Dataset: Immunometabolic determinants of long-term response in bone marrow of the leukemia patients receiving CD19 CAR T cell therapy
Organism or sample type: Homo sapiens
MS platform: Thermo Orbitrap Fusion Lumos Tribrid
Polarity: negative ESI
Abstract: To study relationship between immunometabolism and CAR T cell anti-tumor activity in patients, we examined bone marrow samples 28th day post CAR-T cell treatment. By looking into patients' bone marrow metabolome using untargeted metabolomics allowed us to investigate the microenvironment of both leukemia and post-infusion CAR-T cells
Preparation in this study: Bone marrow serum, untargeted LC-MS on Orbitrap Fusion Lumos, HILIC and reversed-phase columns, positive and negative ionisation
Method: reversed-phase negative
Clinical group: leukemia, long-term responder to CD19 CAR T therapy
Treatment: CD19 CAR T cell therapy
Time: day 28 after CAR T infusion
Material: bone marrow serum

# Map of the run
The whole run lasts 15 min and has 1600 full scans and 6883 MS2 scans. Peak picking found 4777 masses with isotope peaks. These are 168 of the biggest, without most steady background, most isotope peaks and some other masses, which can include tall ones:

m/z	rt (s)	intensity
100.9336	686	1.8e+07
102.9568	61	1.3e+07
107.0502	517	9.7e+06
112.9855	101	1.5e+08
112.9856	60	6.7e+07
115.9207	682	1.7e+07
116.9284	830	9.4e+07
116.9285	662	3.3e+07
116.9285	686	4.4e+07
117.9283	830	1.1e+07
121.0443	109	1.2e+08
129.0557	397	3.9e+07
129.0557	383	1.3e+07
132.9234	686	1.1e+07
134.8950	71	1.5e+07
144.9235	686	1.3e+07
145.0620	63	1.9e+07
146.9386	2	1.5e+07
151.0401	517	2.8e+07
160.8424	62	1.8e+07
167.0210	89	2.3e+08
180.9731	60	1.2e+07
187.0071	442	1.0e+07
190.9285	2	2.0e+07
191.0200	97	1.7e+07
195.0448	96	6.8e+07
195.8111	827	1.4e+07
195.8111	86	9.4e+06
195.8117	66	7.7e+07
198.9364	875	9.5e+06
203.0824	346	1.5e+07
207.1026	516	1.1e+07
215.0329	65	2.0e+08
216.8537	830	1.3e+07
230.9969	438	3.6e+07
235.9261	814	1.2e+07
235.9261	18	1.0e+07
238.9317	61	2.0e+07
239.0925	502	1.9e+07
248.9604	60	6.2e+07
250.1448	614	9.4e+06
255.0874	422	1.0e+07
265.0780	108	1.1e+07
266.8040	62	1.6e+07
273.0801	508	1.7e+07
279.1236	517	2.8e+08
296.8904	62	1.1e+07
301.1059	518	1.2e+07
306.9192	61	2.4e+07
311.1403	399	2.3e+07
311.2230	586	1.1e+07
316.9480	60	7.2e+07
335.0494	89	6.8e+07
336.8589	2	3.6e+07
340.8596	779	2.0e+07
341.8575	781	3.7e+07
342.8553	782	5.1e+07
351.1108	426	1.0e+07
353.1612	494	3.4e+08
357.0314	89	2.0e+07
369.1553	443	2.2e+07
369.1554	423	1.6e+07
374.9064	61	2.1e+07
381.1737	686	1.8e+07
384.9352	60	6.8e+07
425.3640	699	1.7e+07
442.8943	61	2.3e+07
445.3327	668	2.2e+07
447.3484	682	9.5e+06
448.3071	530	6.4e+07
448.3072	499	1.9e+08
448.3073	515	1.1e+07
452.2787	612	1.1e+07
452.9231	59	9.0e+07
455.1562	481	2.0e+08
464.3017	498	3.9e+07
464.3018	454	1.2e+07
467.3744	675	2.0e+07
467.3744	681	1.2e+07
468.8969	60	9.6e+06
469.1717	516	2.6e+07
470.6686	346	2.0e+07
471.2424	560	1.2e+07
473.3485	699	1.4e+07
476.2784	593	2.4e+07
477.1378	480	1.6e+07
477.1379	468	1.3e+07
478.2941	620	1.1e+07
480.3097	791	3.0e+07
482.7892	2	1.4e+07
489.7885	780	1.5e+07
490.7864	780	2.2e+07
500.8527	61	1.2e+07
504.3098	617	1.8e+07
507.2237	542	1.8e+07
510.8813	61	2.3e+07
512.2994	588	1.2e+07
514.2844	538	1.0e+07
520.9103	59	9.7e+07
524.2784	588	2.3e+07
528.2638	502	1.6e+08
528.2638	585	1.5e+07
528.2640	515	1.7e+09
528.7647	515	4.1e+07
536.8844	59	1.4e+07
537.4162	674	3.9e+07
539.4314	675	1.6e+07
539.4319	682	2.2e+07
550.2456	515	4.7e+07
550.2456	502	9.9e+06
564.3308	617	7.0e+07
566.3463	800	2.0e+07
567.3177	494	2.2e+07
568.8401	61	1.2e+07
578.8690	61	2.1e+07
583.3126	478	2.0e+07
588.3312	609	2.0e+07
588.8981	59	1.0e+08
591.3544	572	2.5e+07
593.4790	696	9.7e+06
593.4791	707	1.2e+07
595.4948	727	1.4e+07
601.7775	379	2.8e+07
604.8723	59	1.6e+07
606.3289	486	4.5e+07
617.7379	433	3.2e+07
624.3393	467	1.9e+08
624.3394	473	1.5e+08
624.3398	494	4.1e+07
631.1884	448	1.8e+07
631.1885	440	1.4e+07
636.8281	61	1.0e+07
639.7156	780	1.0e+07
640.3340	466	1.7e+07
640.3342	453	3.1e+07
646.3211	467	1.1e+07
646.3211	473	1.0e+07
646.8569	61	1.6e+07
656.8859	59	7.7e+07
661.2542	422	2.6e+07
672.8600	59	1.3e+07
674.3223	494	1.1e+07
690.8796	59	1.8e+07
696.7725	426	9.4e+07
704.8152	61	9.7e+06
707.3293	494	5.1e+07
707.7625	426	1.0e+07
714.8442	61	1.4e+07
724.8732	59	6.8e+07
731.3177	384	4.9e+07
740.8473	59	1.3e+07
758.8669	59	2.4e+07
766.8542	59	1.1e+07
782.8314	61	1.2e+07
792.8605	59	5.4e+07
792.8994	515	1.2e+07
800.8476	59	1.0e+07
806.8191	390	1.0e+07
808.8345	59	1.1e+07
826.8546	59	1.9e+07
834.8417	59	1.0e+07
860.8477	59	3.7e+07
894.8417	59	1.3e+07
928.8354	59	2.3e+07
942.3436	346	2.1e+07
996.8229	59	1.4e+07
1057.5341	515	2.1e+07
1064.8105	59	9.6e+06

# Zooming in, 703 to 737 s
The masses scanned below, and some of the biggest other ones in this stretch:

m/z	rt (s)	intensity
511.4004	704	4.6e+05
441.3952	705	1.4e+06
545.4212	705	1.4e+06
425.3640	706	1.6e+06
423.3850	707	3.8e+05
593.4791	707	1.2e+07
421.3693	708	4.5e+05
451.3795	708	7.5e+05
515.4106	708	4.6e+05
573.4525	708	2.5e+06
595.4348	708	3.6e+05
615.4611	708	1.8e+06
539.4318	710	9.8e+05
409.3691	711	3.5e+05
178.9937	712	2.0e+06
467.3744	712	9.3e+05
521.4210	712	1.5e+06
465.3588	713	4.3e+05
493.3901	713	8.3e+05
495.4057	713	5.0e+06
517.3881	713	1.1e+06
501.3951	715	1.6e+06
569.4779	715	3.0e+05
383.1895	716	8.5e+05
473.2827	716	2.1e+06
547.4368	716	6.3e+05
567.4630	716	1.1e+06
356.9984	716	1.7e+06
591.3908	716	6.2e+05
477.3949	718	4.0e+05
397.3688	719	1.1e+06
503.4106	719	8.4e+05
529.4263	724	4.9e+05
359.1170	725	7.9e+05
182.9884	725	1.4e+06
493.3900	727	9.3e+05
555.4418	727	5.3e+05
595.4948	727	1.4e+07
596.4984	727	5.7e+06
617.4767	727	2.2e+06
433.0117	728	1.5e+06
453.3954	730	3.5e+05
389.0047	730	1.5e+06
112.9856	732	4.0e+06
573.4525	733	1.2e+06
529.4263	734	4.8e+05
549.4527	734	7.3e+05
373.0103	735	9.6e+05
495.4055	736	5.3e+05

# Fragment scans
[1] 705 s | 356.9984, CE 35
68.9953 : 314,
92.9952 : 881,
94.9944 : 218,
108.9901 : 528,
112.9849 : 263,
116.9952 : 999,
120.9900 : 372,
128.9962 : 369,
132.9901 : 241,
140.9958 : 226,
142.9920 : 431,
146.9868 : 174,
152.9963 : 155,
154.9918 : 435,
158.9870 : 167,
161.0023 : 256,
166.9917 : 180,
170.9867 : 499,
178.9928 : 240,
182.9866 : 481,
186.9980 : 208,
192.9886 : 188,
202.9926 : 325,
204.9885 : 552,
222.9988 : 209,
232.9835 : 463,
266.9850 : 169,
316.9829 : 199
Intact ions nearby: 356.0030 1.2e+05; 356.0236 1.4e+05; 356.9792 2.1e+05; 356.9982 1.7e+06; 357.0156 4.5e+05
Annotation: No confident formula. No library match.

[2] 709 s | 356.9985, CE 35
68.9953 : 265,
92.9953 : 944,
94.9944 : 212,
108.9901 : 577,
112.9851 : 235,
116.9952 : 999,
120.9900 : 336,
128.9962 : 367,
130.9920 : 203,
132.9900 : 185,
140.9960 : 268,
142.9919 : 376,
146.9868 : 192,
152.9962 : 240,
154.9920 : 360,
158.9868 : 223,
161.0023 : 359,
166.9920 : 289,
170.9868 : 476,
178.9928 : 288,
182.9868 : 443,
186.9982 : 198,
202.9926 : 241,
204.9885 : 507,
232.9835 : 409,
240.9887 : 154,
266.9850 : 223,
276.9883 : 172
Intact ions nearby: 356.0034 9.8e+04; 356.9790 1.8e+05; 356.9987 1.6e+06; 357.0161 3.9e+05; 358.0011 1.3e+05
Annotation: No confident formula. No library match.

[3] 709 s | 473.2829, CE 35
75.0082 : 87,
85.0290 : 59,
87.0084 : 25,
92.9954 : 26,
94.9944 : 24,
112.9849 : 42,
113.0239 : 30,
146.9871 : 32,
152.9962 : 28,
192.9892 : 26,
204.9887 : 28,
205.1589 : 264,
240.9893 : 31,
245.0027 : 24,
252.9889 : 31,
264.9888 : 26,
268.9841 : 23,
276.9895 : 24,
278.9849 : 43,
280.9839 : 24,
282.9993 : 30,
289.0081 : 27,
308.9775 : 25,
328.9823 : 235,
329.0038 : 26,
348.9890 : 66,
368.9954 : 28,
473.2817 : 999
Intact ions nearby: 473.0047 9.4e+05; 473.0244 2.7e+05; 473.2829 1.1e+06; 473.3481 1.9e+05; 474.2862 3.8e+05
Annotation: Best ion formula, uncertain: C28H42O4P-. This spectrum alone may not be enough to confirm it. The spectrum may be mixed.

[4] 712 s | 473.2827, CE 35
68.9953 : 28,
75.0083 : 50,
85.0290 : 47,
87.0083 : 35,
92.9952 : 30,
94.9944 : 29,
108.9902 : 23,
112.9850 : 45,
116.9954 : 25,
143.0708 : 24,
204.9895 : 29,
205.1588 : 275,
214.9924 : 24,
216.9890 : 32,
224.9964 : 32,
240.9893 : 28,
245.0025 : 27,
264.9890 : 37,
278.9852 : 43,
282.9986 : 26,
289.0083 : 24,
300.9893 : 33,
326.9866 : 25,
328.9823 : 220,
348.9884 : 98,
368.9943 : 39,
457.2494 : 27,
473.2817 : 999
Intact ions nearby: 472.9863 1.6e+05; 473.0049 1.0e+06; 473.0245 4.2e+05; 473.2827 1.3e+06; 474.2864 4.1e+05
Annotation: Best ion formula, uncertain: C28H42O4P-. This spectrum alone may not be enough to confirm it. The spectrum may be mixed.

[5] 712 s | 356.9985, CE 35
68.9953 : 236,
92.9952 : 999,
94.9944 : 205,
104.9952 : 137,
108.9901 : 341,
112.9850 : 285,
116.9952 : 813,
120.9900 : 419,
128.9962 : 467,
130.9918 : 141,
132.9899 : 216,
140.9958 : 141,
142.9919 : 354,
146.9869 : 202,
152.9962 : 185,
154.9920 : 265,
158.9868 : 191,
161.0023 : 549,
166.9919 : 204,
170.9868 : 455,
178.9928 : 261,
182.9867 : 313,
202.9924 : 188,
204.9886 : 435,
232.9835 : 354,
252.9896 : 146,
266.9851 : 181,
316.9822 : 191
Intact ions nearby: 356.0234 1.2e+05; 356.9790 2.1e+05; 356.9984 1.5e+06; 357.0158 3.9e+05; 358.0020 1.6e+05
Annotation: No confident formula. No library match.

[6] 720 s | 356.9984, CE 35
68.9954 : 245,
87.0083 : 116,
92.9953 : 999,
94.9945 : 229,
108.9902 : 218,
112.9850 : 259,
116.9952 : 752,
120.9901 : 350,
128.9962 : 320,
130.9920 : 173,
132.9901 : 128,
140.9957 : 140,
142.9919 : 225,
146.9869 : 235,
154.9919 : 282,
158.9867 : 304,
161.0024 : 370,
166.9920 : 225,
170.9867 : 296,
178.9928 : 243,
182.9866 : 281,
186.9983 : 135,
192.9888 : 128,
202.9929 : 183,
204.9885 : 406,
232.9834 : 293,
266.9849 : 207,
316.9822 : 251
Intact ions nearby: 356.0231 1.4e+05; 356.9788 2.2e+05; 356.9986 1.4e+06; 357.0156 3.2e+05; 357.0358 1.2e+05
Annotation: No confident formula. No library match.

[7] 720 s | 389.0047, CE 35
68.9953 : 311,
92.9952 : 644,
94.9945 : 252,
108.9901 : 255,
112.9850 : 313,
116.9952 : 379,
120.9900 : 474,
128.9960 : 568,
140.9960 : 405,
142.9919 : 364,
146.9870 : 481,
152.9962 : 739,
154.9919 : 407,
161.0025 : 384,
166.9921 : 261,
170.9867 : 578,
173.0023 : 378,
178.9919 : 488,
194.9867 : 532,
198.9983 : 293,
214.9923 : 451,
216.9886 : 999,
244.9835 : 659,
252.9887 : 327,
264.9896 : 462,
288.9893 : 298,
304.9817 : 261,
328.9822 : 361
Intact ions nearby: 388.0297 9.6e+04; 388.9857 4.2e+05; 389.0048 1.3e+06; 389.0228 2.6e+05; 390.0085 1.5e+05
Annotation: Mass differences fit C2H4O2 to 328.9822. No confident formula. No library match.

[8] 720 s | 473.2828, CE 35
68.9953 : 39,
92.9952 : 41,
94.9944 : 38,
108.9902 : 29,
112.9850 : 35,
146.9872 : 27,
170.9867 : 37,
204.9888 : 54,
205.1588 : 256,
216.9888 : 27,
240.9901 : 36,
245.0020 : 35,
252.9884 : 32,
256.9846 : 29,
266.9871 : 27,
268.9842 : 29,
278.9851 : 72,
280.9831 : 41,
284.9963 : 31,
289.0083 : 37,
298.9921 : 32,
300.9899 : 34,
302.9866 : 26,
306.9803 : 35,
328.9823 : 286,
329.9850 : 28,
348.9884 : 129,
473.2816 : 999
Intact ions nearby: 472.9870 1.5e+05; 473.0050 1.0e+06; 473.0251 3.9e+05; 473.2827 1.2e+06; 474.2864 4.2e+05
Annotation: Best ion formula, uncertain: C28H42O4P-. This spectrum alone may not be enough to confirm it. The spectrum may be mixed.

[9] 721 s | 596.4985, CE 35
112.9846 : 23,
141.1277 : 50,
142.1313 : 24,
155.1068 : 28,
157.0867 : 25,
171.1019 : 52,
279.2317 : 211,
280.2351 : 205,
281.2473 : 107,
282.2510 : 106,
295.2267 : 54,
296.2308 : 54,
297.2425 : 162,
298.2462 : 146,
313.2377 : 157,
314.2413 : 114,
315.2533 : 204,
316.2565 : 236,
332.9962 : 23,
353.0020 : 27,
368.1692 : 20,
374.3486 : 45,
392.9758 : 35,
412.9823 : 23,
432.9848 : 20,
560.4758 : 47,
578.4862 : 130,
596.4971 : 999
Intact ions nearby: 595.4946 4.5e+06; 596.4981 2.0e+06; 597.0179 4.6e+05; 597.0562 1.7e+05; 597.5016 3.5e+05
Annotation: Composition C36H67O6-; not identified further. The selected precursor is its M+1 isotope peak.

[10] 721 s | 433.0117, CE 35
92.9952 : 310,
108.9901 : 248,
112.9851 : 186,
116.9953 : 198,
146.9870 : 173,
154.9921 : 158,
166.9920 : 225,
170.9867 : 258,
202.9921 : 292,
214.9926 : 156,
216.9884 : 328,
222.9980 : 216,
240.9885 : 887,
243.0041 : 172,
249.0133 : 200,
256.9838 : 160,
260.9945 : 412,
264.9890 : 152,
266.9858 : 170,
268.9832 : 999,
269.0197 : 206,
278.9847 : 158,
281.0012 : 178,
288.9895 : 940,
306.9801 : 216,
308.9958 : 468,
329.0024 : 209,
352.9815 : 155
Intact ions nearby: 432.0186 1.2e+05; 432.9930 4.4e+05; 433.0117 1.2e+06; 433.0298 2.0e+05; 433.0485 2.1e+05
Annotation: Likely metal adduct ion.

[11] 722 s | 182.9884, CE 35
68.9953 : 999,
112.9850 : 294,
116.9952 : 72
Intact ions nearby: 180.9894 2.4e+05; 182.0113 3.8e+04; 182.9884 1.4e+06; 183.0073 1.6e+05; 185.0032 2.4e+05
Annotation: Composition C3HF6O2-; not identified further. Likely class: Organooxygen compounds.
Peak assignments: 112.9850 C2F3O2- (loss of CHF3); 68.9953 CF3-

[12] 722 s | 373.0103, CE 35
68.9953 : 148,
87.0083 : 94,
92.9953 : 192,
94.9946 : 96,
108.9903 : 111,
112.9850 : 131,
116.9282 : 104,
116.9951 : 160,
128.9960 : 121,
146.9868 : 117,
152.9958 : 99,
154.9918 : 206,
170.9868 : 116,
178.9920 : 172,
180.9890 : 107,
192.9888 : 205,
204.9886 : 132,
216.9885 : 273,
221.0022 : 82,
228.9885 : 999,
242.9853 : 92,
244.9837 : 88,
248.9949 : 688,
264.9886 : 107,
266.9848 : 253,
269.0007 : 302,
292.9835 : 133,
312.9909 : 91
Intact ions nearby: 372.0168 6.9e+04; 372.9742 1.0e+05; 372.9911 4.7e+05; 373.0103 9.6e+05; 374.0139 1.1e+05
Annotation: No confident formula. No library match.

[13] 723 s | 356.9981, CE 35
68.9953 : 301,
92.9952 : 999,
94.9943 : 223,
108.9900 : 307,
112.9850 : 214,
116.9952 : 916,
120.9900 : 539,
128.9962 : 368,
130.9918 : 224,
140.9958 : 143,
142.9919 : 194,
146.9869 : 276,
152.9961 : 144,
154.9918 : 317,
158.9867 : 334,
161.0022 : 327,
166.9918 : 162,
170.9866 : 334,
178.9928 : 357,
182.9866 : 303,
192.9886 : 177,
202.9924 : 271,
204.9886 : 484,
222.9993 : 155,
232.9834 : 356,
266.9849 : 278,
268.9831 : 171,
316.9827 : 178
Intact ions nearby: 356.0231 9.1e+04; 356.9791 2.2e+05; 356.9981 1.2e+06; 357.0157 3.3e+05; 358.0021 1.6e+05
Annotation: No confident formula. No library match.

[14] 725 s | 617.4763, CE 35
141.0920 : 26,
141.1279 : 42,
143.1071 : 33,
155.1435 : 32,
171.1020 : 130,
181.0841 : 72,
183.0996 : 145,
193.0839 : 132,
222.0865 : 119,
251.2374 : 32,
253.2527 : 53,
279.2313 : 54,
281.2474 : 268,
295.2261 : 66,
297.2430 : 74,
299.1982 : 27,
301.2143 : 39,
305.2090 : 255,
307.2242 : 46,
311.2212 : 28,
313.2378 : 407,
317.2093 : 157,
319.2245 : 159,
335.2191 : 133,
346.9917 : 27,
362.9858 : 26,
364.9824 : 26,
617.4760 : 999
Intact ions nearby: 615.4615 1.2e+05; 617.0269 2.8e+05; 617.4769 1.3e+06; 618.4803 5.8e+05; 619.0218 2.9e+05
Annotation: Ion C36H66NaO6-, likely [M+Na-2H]- of C36H68O6; structure open. Likely class: Fatty Acyls. Another ion of the same compound would help confirm this.
Peak assignments: 617.4760 precursor; 335.2191 C18H32NaO4-; 319.2245 C18H32NaO3-; 313.2378 C18H33O4-; 311.2212 C18H31O4-; 307.2242 C17H32NaO3-; 305.2090 C17H30NaO3-; 301.2143 C18H30NaO2-; 299.1982 C18H28NaO2-; 297.2430 C18H33O3-; 295.2261 C18H31O3-; 281.2474 C18H33O2-; 279.2313 C18H31O2-; 253.2527 C17H33O-; 251.2374 C17H31O-; 193.0839 C9H14NaO3-; 183.0996 C8H16NaO3-; 181.0841 C8H14NaO3-; 171.1020 C9H15O3-; 155.1435 C10H19O-; 143.1071 C8H15O2-; 141.1279 C9H17O-; 141.0920 C8H13O2-

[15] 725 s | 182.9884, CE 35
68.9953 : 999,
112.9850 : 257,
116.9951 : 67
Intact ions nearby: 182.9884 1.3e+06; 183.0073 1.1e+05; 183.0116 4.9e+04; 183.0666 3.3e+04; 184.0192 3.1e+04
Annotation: Composition C3HF6O2-; not identified further. Likely class: Organooxygen compounds.
Peak assignments: 112.9850 C2F3O2- (loss of CHF3); 68.9953 CF3-

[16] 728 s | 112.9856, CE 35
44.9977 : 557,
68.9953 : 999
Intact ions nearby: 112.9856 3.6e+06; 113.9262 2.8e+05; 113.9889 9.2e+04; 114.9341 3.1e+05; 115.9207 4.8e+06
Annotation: Composition C2F3O2-; not identified further. Possibly formed in the source.
Peak assignments: 68.9953 CF3- (loss of CO2)

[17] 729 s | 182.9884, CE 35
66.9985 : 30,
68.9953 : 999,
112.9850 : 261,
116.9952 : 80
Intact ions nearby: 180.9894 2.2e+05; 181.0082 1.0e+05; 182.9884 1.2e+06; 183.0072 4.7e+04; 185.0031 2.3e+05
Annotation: Composition C3HF6O2-; not identified further. Likely class: Organooxygen compounds.
Peak assignments: 112.9850 C2F3O2- (loss of CHF3); 68.9953 CF3-

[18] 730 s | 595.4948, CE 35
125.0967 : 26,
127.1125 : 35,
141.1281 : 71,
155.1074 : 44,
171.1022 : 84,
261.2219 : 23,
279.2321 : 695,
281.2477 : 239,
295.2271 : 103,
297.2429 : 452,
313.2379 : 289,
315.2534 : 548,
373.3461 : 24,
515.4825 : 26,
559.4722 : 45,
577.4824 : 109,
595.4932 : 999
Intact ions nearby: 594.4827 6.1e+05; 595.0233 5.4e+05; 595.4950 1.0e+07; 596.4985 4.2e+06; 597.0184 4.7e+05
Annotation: Comes out with scan 14, and together they fit one molecule, C36H68O6, as [M+Na-2H]- there and [M-H]- here. So this ion is probably C36H67O6-.
Peak assignments: 595.4932 precursor; 577.4824 C36H65O5- (loss of H2O); 315.2534 C18H35O4-; 297.2429 C18H33O3-; 295.2271 C18H31O3-; 281.2477 C18H33O2-; 279.2321 C18H31O2-; 171.1022 C9H15O3-; 155.1074 C9H15O2-; 141.1281 C9H17O-; 127.1125 C8H15O-

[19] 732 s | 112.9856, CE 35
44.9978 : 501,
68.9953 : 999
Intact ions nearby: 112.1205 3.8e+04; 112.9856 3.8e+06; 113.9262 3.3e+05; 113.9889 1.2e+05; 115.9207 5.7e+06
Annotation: Composition C2F3O2-; not identified further. Likely class: Carboxylic acids and derivatives. Possibly formed in the source.
Peak assignments: 68.9953 CF3- (loss of CO2)

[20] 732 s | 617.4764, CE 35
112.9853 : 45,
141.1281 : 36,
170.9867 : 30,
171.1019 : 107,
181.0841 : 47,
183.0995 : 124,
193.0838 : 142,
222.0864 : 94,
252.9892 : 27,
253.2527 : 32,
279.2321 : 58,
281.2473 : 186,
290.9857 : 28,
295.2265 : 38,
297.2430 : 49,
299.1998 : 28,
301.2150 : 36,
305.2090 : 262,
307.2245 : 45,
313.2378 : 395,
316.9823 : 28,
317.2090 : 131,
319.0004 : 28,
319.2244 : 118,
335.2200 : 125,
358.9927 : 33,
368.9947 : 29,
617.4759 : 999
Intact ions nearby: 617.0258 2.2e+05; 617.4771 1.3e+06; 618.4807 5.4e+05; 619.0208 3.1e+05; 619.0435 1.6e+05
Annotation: Ion C36H66NaO6-, likely [M+Na-2H]- of C36H68O6; structure open. Another ion of the same compound would help confirm this.
Peak assignments: 617.4759 precursor; 319.2244 C18H32NaO3-; 317.2090 C18H30NaO3-; 313.2378 C18H33O4-; 307.2245 C17H32NaO3-; 305.2090 C17H30NaO3-; 301.2150 C20H29O2-; 299.1998 C20H27O2-; 295.2265 C18H31O3-; 281.2473 C18H33O2-; 279.2321 C18H31O2-; 253.2527 C17H33O-; 193.0838 C9H14NaO3-; 183.0995 C8H16NaO3-; 181.0841 C8H14NaO3-; 171.1019 C9H15O3-; 141.1281 C9H17O-; 112.9853 C2H2NaO4-

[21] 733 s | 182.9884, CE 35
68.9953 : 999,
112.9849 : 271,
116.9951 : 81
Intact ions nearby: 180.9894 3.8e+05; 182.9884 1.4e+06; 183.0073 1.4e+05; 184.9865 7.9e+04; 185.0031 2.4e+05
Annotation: Composition C3HF6O2-; not identified further. Likely class: Organooxygen compounds.
Peak assignments: 112.9849 C2F3O2- (loss of CHF3); 68.9953 CF3-

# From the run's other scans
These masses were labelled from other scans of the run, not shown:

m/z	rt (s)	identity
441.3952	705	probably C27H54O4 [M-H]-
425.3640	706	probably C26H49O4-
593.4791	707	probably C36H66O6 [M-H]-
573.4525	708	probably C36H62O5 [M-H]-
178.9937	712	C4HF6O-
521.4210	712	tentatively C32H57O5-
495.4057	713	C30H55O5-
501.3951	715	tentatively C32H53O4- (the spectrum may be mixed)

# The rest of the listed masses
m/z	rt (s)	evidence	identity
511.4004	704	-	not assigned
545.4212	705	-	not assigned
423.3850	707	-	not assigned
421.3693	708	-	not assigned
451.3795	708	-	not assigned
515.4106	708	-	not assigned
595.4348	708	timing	probably [M+Na-2H]- of the molecule that gives 573.4525 (C36H62O5)
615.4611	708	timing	probably [M+Na-2H]- of the molecule that gives 593.4791 (C36H66O6)
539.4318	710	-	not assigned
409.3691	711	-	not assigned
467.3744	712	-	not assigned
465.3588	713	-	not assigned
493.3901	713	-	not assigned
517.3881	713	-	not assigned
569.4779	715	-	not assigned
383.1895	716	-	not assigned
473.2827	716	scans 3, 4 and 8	tentatively C28H42O4P- (the spectrum may be mixed)
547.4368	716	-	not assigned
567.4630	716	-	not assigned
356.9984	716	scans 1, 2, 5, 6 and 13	not assigned
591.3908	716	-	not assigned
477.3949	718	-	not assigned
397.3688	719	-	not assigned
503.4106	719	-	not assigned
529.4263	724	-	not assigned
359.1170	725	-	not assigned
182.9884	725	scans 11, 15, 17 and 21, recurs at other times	C3HF6O2- (perhaps background, or a peak's tail)
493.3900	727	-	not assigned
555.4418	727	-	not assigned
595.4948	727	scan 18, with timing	probably [M-H]- of the molecule that gives 617.4767 (C36H68O6)
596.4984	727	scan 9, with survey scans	probably an isotope peak of 595.4948
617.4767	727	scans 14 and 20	probably C36H68O6 [M+Na-2H]-
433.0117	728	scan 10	probably a metal adduct ion
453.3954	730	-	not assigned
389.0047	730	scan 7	not assigned
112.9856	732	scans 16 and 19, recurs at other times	C2F3O2- (perhaps background, or a peak's tail)
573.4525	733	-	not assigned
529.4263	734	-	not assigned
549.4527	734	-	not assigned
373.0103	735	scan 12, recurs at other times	not assigned (perhaps background, or a peak's tail)
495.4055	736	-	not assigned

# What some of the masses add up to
- At 707 s, 2 masses probably come from one molecule, C36H66O6: 593.4791 [M-H]- and 615.4611 [M+Na-2H]-.
- At 708 s, 2 masses probably come from one molecule, C36H62O5: 573.4525 [M-H]- and 595.4348 [M+Na-2H]-.
- At 727 s, 2 masses probably come from one molecule, C36H68O6: 617.4767 [M+Na-2H]- and 595.4948 [M-H]-.